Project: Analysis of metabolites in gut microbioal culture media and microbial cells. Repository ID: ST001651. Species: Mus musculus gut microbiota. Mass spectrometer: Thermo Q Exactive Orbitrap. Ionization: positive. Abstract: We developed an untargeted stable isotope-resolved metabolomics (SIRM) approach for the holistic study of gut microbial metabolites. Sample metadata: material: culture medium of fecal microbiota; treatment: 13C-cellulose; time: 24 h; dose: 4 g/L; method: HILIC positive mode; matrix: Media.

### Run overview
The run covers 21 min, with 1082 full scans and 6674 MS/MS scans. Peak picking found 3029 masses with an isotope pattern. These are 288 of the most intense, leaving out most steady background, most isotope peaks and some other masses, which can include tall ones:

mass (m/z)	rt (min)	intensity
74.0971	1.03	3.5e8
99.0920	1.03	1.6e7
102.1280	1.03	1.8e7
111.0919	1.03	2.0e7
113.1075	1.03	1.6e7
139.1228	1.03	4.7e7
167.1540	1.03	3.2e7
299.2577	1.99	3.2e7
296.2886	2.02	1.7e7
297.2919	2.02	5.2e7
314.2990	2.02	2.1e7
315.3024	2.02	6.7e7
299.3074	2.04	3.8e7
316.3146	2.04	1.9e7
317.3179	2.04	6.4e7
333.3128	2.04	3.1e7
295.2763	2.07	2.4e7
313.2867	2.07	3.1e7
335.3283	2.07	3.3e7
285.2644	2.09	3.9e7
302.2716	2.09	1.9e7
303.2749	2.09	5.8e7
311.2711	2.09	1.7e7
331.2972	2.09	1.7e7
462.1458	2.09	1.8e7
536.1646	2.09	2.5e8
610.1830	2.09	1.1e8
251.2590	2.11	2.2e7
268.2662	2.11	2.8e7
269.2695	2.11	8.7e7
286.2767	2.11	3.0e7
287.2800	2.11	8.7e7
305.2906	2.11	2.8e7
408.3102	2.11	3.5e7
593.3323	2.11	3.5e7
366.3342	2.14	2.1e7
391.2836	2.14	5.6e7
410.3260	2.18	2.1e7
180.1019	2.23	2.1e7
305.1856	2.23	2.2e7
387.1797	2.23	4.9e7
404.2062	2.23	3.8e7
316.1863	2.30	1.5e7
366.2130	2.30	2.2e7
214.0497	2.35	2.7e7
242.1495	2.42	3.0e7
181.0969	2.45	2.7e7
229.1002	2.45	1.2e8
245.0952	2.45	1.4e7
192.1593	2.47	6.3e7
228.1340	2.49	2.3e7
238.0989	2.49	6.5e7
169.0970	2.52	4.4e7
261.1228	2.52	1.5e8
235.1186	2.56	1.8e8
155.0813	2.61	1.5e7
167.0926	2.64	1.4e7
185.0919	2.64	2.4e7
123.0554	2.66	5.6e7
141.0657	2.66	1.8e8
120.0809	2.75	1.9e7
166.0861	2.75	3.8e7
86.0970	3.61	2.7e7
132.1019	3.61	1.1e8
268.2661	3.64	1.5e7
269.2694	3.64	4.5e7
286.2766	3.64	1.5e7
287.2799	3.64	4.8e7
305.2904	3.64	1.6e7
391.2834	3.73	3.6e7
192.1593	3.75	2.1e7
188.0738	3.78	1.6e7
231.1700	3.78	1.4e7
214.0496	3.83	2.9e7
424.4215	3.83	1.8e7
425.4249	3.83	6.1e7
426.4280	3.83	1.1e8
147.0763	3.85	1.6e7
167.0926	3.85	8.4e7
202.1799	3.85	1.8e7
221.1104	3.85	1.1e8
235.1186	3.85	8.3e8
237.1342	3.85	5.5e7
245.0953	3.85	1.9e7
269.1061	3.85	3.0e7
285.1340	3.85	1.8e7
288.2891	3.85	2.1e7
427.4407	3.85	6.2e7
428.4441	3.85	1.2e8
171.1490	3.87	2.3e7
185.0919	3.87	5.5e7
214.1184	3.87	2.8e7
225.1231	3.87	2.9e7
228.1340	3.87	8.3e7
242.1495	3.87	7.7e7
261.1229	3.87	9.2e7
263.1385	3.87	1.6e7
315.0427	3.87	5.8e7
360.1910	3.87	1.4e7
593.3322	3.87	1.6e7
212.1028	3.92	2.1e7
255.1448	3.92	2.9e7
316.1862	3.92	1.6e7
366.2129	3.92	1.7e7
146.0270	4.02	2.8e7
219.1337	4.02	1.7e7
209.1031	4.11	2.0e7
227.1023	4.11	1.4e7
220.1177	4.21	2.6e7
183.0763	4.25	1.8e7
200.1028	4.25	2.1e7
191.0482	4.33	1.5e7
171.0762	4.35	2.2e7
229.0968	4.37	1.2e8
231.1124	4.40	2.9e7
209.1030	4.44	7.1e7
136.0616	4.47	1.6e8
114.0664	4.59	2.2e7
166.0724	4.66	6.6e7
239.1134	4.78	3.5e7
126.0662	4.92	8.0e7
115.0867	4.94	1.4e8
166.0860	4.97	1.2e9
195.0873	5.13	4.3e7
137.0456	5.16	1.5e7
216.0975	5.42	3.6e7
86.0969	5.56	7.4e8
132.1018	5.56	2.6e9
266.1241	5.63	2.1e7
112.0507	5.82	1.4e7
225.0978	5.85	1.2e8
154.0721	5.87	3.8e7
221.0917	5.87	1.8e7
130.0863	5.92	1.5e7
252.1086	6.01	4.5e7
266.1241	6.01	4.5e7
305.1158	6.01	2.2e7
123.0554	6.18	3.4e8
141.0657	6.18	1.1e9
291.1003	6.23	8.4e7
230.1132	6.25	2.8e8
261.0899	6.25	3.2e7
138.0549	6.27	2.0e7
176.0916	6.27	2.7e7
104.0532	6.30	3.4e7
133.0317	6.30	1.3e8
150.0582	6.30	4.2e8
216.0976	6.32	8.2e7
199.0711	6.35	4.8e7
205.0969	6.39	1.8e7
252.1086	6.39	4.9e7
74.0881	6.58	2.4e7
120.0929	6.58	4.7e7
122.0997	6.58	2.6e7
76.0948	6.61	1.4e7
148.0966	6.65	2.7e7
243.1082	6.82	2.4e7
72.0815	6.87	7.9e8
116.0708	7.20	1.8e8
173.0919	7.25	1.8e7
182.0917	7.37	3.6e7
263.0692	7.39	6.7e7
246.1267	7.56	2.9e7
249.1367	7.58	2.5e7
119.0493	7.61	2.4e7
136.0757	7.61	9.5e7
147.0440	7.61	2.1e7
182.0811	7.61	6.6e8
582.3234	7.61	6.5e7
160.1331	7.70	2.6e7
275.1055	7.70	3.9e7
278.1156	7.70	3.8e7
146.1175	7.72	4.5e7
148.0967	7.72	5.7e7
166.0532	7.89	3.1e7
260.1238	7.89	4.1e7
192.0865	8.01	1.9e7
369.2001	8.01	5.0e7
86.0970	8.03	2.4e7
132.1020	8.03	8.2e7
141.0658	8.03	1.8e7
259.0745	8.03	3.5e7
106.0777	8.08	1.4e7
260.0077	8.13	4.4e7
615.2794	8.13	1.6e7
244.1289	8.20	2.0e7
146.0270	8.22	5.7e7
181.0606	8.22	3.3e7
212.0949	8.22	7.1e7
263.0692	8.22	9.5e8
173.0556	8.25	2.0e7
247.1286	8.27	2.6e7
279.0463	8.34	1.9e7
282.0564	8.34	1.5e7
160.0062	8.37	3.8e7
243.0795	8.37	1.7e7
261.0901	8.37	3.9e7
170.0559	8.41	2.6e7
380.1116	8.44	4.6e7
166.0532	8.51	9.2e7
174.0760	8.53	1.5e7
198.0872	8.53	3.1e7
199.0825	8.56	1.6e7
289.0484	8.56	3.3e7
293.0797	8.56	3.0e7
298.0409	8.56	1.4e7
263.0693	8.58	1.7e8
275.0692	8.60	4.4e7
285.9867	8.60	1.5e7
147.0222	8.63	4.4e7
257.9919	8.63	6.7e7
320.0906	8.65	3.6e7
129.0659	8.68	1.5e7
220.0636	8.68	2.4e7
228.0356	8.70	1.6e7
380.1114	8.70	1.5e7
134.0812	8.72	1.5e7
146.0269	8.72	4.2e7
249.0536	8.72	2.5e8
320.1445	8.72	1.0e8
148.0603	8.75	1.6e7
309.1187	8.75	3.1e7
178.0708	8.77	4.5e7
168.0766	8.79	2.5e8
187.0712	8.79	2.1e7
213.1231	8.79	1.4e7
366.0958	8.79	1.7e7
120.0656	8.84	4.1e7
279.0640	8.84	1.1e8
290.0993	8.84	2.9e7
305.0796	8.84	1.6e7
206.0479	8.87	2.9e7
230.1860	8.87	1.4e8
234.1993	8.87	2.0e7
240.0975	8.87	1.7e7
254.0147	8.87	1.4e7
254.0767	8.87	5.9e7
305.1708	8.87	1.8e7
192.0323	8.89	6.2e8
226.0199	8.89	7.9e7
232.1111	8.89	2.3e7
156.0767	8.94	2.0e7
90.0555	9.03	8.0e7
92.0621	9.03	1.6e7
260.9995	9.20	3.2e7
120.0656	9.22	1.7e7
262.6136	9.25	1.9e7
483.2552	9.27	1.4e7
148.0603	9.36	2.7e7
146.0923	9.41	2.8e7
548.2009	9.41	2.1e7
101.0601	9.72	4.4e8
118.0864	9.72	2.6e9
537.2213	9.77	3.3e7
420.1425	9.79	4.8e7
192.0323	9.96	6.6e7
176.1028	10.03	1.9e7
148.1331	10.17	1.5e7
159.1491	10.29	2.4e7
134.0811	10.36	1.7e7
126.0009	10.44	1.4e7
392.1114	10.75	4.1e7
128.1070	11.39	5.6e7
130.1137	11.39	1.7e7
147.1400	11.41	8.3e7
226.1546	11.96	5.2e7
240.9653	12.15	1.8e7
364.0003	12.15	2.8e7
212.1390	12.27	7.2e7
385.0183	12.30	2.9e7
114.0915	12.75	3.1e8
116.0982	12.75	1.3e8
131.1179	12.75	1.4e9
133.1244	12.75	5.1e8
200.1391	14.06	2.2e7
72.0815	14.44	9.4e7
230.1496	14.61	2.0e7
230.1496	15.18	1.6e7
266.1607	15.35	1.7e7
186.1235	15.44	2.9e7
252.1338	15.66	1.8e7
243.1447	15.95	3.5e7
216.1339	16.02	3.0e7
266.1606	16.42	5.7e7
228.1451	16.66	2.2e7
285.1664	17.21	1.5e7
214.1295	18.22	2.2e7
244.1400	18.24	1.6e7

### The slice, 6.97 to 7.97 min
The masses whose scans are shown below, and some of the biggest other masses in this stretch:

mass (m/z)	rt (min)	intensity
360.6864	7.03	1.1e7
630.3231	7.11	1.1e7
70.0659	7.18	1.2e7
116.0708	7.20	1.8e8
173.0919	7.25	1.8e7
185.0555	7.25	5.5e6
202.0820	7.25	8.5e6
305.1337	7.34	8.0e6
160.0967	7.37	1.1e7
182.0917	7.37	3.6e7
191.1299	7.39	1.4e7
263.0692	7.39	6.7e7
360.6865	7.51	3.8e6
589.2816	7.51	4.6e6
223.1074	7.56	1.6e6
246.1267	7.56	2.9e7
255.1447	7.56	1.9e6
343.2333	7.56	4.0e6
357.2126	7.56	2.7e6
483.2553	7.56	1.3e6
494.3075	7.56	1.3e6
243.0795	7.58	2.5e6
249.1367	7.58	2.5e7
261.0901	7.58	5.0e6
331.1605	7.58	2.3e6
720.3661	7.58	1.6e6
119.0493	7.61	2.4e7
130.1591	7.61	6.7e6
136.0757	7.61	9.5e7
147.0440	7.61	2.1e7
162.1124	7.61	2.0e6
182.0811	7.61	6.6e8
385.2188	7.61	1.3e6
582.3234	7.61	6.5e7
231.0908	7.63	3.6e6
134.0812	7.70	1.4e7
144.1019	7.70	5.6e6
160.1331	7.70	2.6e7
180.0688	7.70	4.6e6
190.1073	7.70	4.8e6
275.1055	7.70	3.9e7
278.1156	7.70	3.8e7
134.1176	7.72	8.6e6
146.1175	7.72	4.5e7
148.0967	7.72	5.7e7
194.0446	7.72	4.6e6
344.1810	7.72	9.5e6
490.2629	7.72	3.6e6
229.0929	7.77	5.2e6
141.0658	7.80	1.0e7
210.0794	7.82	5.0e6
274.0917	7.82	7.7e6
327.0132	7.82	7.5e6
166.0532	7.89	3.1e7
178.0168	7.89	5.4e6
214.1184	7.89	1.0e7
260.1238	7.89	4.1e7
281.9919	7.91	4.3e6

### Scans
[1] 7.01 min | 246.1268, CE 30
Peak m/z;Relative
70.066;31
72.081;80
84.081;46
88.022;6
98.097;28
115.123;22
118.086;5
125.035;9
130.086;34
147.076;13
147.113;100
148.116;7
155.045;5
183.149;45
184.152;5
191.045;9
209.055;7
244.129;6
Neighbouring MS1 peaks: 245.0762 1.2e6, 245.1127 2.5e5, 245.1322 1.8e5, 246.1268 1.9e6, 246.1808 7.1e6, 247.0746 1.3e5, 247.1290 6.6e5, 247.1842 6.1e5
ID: By mass alone: 147.113 C6H15N2O2+, 118.086 C5H12NO2+, 115.123 C6H15N2+, 98.097 C6H12N+, 84.081 C5H10N+, 72.081 C4H10N+, 70.066 C4H8N+. Commonly read as 84.081 (lysine or pipecolate immonium), 70.066 (proline immonium), though other structures fit. The spectrum may be mixed.

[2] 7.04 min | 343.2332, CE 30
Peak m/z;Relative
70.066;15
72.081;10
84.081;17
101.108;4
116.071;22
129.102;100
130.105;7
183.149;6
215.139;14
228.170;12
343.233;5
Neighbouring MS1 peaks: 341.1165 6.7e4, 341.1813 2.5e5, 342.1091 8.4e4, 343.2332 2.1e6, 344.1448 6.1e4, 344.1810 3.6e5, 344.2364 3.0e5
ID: Tentatively Lys-Val-Pro, CC(C)C(NC(=O)C(N)CCCCN)C(=O)N1CCCC1C(=O)O or a related isomer (C16H30N4O4, [M+H]+). Likely class: Carboxylic acids and derivatives.
Peak assignments:
m/z 70.066 C4H8N+
m/z 72.081 C4H10N+
m/z 84.081 C5H10N+
m/z 101.108 C5H13N2+
m/z 116.071 C5H10NO2+
m/z 129.102 C6H13N2O+
m/z 183.149 C10H19N2O+
m/z 215.139 C10H19N2O3+
m/z 228.170 C11H22N3O2+
m/z 343.233 C16H31N4O4+ (precursor)

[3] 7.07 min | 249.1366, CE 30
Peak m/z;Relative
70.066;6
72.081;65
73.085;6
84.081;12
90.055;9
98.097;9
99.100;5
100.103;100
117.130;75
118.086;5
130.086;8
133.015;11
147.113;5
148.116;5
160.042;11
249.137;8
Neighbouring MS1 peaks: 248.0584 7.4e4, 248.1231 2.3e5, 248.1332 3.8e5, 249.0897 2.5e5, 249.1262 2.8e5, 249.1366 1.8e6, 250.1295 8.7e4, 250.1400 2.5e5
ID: By mass alone: 118.086 C5H12NO2+, 98.097 C6H12N+, 90.055 C3H8NO2+, 84.081 C5H10N+, 72.081 C4H10N+, 70.066 C4H8N+.

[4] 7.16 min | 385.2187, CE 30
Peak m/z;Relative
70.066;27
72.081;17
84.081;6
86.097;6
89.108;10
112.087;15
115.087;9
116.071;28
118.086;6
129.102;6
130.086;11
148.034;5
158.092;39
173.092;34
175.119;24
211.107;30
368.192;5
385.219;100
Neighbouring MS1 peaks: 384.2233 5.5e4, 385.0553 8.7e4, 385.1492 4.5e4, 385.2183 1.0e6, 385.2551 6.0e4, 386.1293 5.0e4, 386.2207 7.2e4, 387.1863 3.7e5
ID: Precursor loses NH3 to 368.192. Ranked ion formulas (unconfirmed): C16H29N6O5+, score 0.67. The first would be C16H28N6O5 as [M+H]+. If C16H29N6O5+: fragment formulas: 368.192 C16H26N5O5+, 211.107 C10H15N2O3+, 175.119 C6H15N4O2+, 173.092 C7H13N2O3+, 158.092 C6H12N3O2+, 130.086 C6H12NO2+, 129.102 C6H13N2O+, 118.086 C5H12NO2+, 116.071 C5H10NO2+, 115.087 C5H11N2O+, 112.087 C5H10N3+, 89.108 C4H13N2+, 86.097 C5H12N+, 84.081 C5H10N+, 72.081 C4H10N+, 70.066 C4H8N+.

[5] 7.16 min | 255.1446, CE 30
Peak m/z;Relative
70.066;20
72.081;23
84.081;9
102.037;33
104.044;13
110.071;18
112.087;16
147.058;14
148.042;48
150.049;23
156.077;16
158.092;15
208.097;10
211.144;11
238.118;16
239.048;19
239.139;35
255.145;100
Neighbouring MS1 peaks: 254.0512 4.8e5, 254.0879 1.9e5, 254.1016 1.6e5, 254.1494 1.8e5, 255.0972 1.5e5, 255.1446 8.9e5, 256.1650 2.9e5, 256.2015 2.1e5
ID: Tentative composition C11H19N4O3+. This spectrum alone may not be enough to confirm it.

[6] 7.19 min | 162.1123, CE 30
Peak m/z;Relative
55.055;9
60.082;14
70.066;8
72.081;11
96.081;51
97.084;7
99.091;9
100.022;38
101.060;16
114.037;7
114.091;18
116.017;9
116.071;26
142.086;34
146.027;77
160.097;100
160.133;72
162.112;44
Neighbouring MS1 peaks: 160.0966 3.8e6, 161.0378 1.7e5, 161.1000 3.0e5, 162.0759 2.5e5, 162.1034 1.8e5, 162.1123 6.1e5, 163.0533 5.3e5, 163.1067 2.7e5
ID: Ion formula C7H16NO3+; adduct and structure open. The spectrum may be mixed.

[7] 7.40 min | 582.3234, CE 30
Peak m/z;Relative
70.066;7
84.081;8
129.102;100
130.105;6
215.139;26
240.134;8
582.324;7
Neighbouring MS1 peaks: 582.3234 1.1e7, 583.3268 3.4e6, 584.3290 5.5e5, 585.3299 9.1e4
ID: C26H44N7O8+; most likely C26H43N7O8 as [M+H]+. No structure assigned. Likely class: Polypeptides.
Possible structures for C26H43N7O8 [M+H]+ (probability):
CC(C)C(NC(=O)C1CCCN1C(=O)C(CCCCN)NC(=O)C(CCC(N)=O)NC(=O)C1CCC(=O)N1)C(=O)O (in silico) 0.21
something else 0.79
Peak assignments:
m/z 70.066 C4H8N+
m/z 84.081 C5H10N+
m/z 129.102 C6H13N2O+
m/z 215.139 C10H19N2O3+
m/z 240.134 C11H18N3O3+
m/z 582.324 C26H44N7O8+ (precursor)

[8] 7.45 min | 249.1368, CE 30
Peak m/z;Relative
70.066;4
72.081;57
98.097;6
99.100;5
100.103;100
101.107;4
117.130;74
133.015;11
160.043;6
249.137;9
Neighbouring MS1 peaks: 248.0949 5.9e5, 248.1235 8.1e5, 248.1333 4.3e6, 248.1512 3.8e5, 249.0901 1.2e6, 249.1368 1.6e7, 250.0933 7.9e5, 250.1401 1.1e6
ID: By mass alone: 98.097 C6H12N+, 72.081 C4H10N+.

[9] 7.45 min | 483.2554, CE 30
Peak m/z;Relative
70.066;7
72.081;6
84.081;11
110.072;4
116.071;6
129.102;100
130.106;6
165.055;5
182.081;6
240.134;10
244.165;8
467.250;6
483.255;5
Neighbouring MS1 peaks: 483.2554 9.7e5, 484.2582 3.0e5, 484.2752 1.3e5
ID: C21H35N6O7+; most likely C21H34N6O7 as [M+H]+. No structure assigned.
Possible structures for C21H34N6O7 [M+H]+ (probability):
NCCCCC(NC(=O)C(CCC(N)=O)NC(=O)C1CCC(=O)N1)C(=O)N1CCCC1C(=O)O (in silico) 0.20
something else 0.80
Peak assignments:
m/z 70.066 C4H8N+
m/z 72.081 C4H10N+
m/z 84.081 C5H10N+
m/z 110.072 C5H8N3+
m/z 116.071 C5H10NO2+
m/z 129.102 C6H13N2O+
m/z 165.055 C9H9O3+
m/z 182.081 C9H12NO3+
m/z 240.134 C11H18N3O3+
m/z 244.165 C11H22N3O3+
m/z 483.255 C21H35N6O7+ (precursor)

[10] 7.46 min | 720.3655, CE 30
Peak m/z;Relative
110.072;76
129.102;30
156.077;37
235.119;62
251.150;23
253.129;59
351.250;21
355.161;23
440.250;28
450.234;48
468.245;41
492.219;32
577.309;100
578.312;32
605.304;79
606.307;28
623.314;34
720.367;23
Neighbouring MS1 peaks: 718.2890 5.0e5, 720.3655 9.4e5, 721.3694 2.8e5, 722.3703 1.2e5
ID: C32H50N9O10+; most likely C32H49N9O10 as [M+H]+. No structure assigned. Likely class: Polypeptides.
Peak assignments:
m/z 110.072 C5H8N3+
m/z 129.102 C6H13N2O+
m/z 156.077 C6H10N3O2+
m/z 577.309 C26H41N8O7+
m/z 605.304 C27H41N8O8+
m/z 623.314 C27H43N8O9+
m/z 720.367 C32H50N9O10+ (precursor)

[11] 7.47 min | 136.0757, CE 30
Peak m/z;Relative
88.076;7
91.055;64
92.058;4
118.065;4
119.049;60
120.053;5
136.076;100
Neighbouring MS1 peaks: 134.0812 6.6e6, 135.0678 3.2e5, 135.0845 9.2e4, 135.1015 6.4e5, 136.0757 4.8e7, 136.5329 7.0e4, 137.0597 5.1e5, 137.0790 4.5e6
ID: Ion formula C8H10NO+; adduct and structure open.
Peak assignments:
m/z 91.055 C7H7+
m/z 118.065 C8H8N+
m/z 119.049 C8H7O+
m/z 136.076 C8H10NO+ (precursor)

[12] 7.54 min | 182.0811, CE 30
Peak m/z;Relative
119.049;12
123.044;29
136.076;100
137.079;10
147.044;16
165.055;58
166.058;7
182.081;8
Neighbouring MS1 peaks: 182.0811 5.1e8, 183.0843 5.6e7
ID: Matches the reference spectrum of Tyrosine. Formula C9H11NO3, ion [M+H]+, structure NC(Cc1ccc(O)cc1)C(=O)O. Regioisomers cannot be ruled out by MS2. Belongs to Organic acids and derivatives > Carboxylic acids and derivatives.
Peak assignments:
m/z 119.049 C8H7O+
m/z 123.044 C7H7O2+
m/z 136.076 C8H10NO+
m/z 147.044 C9H7O2+
m/z 165.055 C9H9O3+
m/z 182.081 C9H12NO3+ (precursor)

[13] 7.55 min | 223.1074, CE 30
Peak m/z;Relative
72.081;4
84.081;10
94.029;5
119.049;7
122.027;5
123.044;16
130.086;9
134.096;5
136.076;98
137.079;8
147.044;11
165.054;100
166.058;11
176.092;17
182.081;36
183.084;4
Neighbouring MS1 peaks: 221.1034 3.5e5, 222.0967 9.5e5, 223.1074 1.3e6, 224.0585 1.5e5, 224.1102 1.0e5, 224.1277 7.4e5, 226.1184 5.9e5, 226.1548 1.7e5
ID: Ion formula C11H15N2O3+; adduct and structure open. Likely class: Carboxylic acids and derivatives.
Peak assignments:
m/z 72.081 C4H10N+
m/z 84.081 C5H10N+
m/z 94.029 C5H4NO+
m/z 119.049 C8H7O+
m/z 123.044 C7H7O2+
m/z 130.086 C6H12NO2+
m/z 134.096 C9H12N+
m/z 136.076 C8H10NO+
m/z 147.044 C9H7O2+
m/z 165.054 C9H9O3+
m/z 182.081 C9H12NO3+

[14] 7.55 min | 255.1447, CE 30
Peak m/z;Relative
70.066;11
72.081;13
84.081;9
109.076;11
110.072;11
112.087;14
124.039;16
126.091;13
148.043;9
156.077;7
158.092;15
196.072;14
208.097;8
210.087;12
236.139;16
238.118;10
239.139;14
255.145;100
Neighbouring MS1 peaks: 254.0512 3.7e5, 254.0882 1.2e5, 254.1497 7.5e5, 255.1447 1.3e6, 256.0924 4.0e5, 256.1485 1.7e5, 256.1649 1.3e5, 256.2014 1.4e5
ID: Tentative composition C11H19N4O3+.
Peak assignments:
m/z 70.066 C4H8N+
m/z 72.081 C4H10N+
m/z 84.081 C5H10N+
m/z 109.076 C6H9N2+
m/z 110.072 C5H8N3+
m/z 112.087 C5H10N3+
m/z 124.039 C6H6NO2+
m/z 126.091 C7H12NO+
m/z 156.077 C6H10N3O2+
m/z 158.092 C6H12N3O2+
m/z 196.072 C8H10N3O3+
m/z 210.087 C9H12N3O3+
m/z 238.118 C11H16N3O3+
m/z 255.145 C11H19N4O3+ (precursor)

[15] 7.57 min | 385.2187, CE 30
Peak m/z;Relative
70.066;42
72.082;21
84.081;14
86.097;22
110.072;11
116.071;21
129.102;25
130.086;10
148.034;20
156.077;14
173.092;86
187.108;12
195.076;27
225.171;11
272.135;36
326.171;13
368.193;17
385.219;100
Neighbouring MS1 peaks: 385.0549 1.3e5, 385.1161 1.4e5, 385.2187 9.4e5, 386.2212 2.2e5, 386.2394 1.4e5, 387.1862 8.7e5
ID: Precursor loses NH3 to 368.193. By mass alone: 173.092 C7H13N2O3+, 156.077 C6H10N3O2+, 116.071 C5H10NO2+, 86.097 C5H12N+, 84.081 C5H10N+, 72.082 C4H10N+, 70.066 C4H8N+. Commonly read as 86.097 (leucine or isoleucine immonium), 84.081 (lysine or pipecolate immonium), 70.066 (proline immonium), though other structures fit. Ranked ion formulas (unconfirmed): C16H29N6O5+, score 0.49.

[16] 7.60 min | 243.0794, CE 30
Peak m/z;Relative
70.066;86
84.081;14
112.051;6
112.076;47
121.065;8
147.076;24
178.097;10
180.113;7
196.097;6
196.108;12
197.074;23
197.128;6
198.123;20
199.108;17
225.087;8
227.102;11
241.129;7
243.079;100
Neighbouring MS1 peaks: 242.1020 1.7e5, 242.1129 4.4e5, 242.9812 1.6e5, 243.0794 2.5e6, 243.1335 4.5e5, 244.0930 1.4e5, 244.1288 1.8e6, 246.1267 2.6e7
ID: Tentative composition C10H15N2O3S+. Likely class: Carboxylic acids and derivatives.
Peak assignments:
m/z 70.066 C4H8N+
m/z 84.081 C5H10N+
m/z 112.076 C6H10NO+
m/z 121.065 C8H9O+
m/z 147.076 C5H11N2O3+
m/z 196.097 C10H14NO3+
m/z 197.074 C9H13N2OS+
m/z 199.108 C9H15N2O3+
m/z 243.079 C10H15N2O3S+ (precursor)

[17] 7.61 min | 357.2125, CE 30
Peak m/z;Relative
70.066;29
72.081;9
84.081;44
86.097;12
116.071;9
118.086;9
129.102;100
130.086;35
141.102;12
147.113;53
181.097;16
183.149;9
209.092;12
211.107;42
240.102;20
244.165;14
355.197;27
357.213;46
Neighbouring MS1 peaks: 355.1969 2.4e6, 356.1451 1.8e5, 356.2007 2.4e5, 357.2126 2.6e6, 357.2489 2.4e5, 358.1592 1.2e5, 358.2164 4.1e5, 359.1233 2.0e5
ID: C16H29N4O5+; most likely C16H28N4O5 as [M+H]+. No structure assigned.
Peak assignments:
m/z 70.066 C4H8N+
m/z 72.081 C4H10N+
m/z 84.081 C5H10N+
m/z 86.097 C5H12N+
m/z 116.071 C5H10NO2+
m/z 118.086 C5H12NO2+
m/z 129.102 C6H13N2O+
m/z 130.086 C6H12NO2+
m/z 141.102 C7H13N2O+
m/z 147.113 C6H15N2O2+
m/z 181.097 C9H13N2O2+
m/z 183.149 C10H19N2O+
m/z 209.092 C10H13N2O3+
m/z 211.107 C10H15N2O3+
m/z 244.165 C11H22N3O3+
m/z 357.213 C16H29N4O5+ (precursor)

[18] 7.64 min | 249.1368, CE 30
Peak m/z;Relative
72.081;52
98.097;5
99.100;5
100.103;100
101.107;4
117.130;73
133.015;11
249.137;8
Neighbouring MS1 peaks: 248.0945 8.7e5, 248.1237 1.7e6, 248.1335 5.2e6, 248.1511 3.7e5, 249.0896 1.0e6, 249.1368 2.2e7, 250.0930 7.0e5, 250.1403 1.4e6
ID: By mass alone: 98.097 C6H12N+, 72.081 C4H10N+.

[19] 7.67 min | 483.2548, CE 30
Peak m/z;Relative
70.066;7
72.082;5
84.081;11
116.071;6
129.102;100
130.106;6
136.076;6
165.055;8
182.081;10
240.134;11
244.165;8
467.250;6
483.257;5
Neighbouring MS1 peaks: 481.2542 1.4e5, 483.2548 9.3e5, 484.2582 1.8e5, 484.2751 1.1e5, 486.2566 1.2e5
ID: C21H35N6O7+; most likely C21H34N6O7 as [M+H]+. No structure assigned.
Possible structures for C21H34N6O7 [M+H]+ (probability):
NCCCCC(NC(=O)C(CCC(N)=O)NC(=O)C1CCC(=O)N1)C(=O)N1CCCC1C(=O)O (in silico) 0.20
something else 0.80
Peak assignments:
m/z 70.066 C4H8N+
m/z 72.082 C4H10N+
m/z 84.081 C5H10N+
m/z 116.071 C5H10NO2+
m/z 129.102 C6H13N2O+
m/z 136.076 C8H10NO+
m/z 165.055 C9H9O3+
m/z 182.081 C9H12NO3+
m/z 240.134 C11H18N3O3+
m/z 244.165 C11H22N3O3+
m/z 483.257 C21H35N6O7+ (precursor)

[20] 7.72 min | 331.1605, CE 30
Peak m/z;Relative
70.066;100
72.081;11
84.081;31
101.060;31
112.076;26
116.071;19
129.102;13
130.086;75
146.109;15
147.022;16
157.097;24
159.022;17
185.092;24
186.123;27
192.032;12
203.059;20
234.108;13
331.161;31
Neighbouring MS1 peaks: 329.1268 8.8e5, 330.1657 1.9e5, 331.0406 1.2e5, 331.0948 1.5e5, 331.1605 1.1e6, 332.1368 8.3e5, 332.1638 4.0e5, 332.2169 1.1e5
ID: By mass alone: 116.071 C5H10NO2+, 84.081 C5H10N+, 72.081 C4H10N+, 70.066 C4H8N+. Commonly read as 84.081 (lysine or pipecolate immonium), 70.066 (proline immonium), though other structures fit.

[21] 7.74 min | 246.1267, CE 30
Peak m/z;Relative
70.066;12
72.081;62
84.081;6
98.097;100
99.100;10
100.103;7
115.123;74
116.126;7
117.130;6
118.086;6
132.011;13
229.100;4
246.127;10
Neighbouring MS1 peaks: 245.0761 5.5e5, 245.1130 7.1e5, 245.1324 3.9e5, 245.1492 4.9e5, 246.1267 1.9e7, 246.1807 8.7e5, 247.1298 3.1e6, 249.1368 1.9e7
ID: Tentative composition C10H20N3O2S+.
Peak assignments:
m/z 70.066 C4H8N+
m/z 72.081 C4H10N+
m/z 84.081 C5H10N+
m/z 98.097 C6H12N+
m/z 115.123 C6H15N2+
m/z 118.086 C5H12NO2+
m/z 132.011 C4H6NO2S+
m/z 229.100 C10H17N2O2S+
m/z 246.127 C10H20N3O2S+ (precursor)

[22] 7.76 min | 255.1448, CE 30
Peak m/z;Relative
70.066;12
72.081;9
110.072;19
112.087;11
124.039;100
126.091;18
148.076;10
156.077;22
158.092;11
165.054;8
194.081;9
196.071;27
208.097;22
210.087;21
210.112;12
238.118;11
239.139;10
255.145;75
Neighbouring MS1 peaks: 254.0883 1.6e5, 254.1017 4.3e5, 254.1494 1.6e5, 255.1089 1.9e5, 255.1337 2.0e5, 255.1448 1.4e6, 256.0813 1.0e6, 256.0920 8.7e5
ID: Tentative composition C11H19N4O3+.
Peak assignments:
m/z 70.066 C4H8N+
m/z 72.081 C4H10N+
m/z 110.072 C5H8N3+
m/z 112.087 C5H10N3+
m/z 124.039 C6H6NO2+
m/z 126.091 C7H12NO+
m/z 148.076 C9H10NO+
m/z 156.077 C6H10N3O2+
m/z 158.092 C6H12N3O2+
m/z 165.054 C9H9O3+
m/z 194.081 C10H12NO3+
m/z 196.071 C8H10N3O3+
m/z 210.087 C9H12N3O3+
m/z 238.118 C11H16N3O3+
m/z 255.145 C11H19N4O3+ (precursor)

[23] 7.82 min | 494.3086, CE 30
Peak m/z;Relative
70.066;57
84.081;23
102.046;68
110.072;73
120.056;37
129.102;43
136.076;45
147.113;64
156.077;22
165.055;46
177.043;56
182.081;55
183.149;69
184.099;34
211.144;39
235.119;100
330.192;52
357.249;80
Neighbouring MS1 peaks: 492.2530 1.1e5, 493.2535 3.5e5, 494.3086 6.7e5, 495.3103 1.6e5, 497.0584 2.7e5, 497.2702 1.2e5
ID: Tentative composition C23H40N7O5+.
Peak assignments:
m/z 70.066 C4H8N+
m/z 84.081 C5H10N+
m/z 110.072 C5H8N3+
m/z 120.056 C6H6N3+
m/z 129.102 C6H13N2O+
m/z 136.076 C8H10NO+
m/z 147.113 C6H15N2O2+
m/z 156.077 C6H10N3O2+
m/z 165.055 C9H9O3+
m/z 177.043 C9H7NO3+•
m/z 182.081 C9H12NO3+
m/z 183.149 C10H19N2O+
m/z 184.099 C12H12N2+•
m/z 211.144 C11H19N2O2+
m/z 235.119 C11H15N4O2+
m/z 330.192 C17H24N5O2+
m/z 357.249 C17H33N4O4+

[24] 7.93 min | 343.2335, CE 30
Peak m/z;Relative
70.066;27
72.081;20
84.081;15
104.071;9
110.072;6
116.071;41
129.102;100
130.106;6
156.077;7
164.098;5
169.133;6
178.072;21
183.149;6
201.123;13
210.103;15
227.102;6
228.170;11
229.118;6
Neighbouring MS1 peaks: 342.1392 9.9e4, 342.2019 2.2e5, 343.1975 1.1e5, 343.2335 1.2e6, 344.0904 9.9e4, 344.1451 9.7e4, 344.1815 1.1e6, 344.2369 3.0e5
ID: Tentatively Lys-Val-Pro, CC(C)C(NC(=O)C(N)CCCCN)C(=O)N1CCCC1C(=O)O or a related isomer (C16H30N4O4, [M+H]+). Likely class: Carboxylic acids and derivatives.
Peak assignments:
m/z 70.066 C4H8N+
m/z 72.081 C4H10N+
m/z 84.081 C5H10N+
m/z 104.071 C4H10NO2+
m/z 110.072 C5H8N3+
m/z 116.071 C5H10NO2+
m/z 129.102 C6H13N2O+
m/z 156.077 C6H10N3O2+
m/z 169.133 C9H17N2O+
m/z 183.149 C10H19N2O+
m/z 201.123 C9H17N2O3+
m/z 227.102 C10H15N2O4+
m/z 228.170 C11H22N3O2+
m/z 229.118 C10H17N2O4+

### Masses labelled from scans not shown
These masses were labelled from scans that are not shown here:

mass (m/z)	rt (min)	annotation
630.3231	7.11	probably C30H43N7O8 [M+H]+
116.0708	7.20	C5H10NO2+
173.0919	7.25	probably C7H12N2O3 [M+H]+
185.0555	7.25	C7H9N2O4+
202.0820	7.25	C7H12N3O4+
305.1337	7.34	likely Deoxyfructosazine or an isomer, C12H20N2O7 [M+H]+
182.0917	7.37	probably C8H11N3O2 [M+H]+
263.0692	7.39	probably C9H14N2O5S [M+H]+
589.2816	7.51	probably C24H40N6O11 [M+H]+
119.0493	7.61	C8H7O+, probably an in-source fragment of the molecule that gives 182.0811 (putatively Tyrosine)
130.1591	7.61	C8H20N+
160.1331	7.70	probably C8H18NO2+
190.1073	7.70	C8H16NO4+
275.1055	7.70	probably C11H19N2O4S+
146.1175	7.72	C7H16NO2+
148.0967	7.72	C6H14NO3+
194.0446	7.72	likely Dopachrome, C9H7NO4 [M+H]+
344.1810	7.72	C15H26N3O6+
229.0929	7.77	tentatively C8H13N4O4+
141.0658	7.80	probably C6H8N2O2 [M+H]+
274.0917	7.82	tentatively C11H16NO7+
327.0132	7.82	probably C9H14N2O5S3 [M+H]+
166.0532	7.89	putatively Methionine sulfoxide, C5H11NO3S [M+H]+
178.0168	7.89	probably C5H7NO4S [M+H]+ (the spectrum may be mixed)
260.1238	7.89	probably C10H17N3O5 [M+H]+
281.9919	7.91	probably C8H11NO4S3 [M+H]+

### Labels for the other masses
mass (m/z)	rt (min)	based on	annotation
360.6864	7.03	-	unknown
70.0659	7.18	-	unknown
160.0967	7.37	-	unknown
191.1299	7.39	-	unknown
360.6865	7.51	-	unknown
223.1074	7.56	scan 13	C11H15N2O3+
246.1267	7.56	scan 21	tentatively C10H20N3O2S+
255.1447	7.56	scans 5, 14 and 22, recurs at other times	tentatively C11H19N4O3+ (perhaps background, or a peak's tail)
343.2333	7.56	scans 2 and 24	tentatively Lys-Val-Pro or an isomer, C16H30N4O4 [M+H]+
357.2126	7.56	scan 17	probably C16H28N4O5 [M+H]+
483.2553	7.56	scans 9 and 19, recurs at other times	probably C21H34N6O7 [M+H]+ (perhaps background, or a peak's tail)
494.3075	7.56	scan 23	tentatively C23H40N7O5+
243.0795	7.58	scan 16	tentatively C10H15N2O3S+
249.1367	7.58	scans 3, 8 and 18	unknown
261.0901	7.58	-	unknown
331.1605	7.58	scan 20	unknown
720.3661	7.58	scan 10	probably C32H49N9O10 [M+H]+
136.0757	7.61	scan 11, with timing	C8H10NO+, probably an in-source fragment of the molecule that gives 182.0811 (putatively Tyrosine)
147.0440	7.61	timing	probably an in-source fragment of the molecule that gives 182.0811 (putatively Tyrosine)
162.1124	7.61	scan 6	probably C7H16NO3+ (the spectrum may be mixed)
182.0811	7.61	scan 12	putatively Tyrosine, C9H11NO3 [M+H]+
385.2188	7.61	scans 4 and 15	unknown
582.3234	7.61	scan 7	probably C26H43N7O8 [M+H]+
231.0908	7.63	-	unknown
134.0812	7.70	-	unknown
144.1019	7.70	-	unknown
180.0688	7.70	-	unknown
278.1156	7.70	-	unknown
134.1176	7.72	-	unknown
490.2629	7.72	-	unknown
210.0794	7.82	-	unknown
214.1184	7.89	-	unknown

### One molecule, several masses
- At 7.61 min, 4 masses probably come from one molecule, putatively Tyrosine (C9H11NO3): 182.0811 [M+H]+, 119.0493 fragment, 136.0757 fragment and 147.0440 fragment.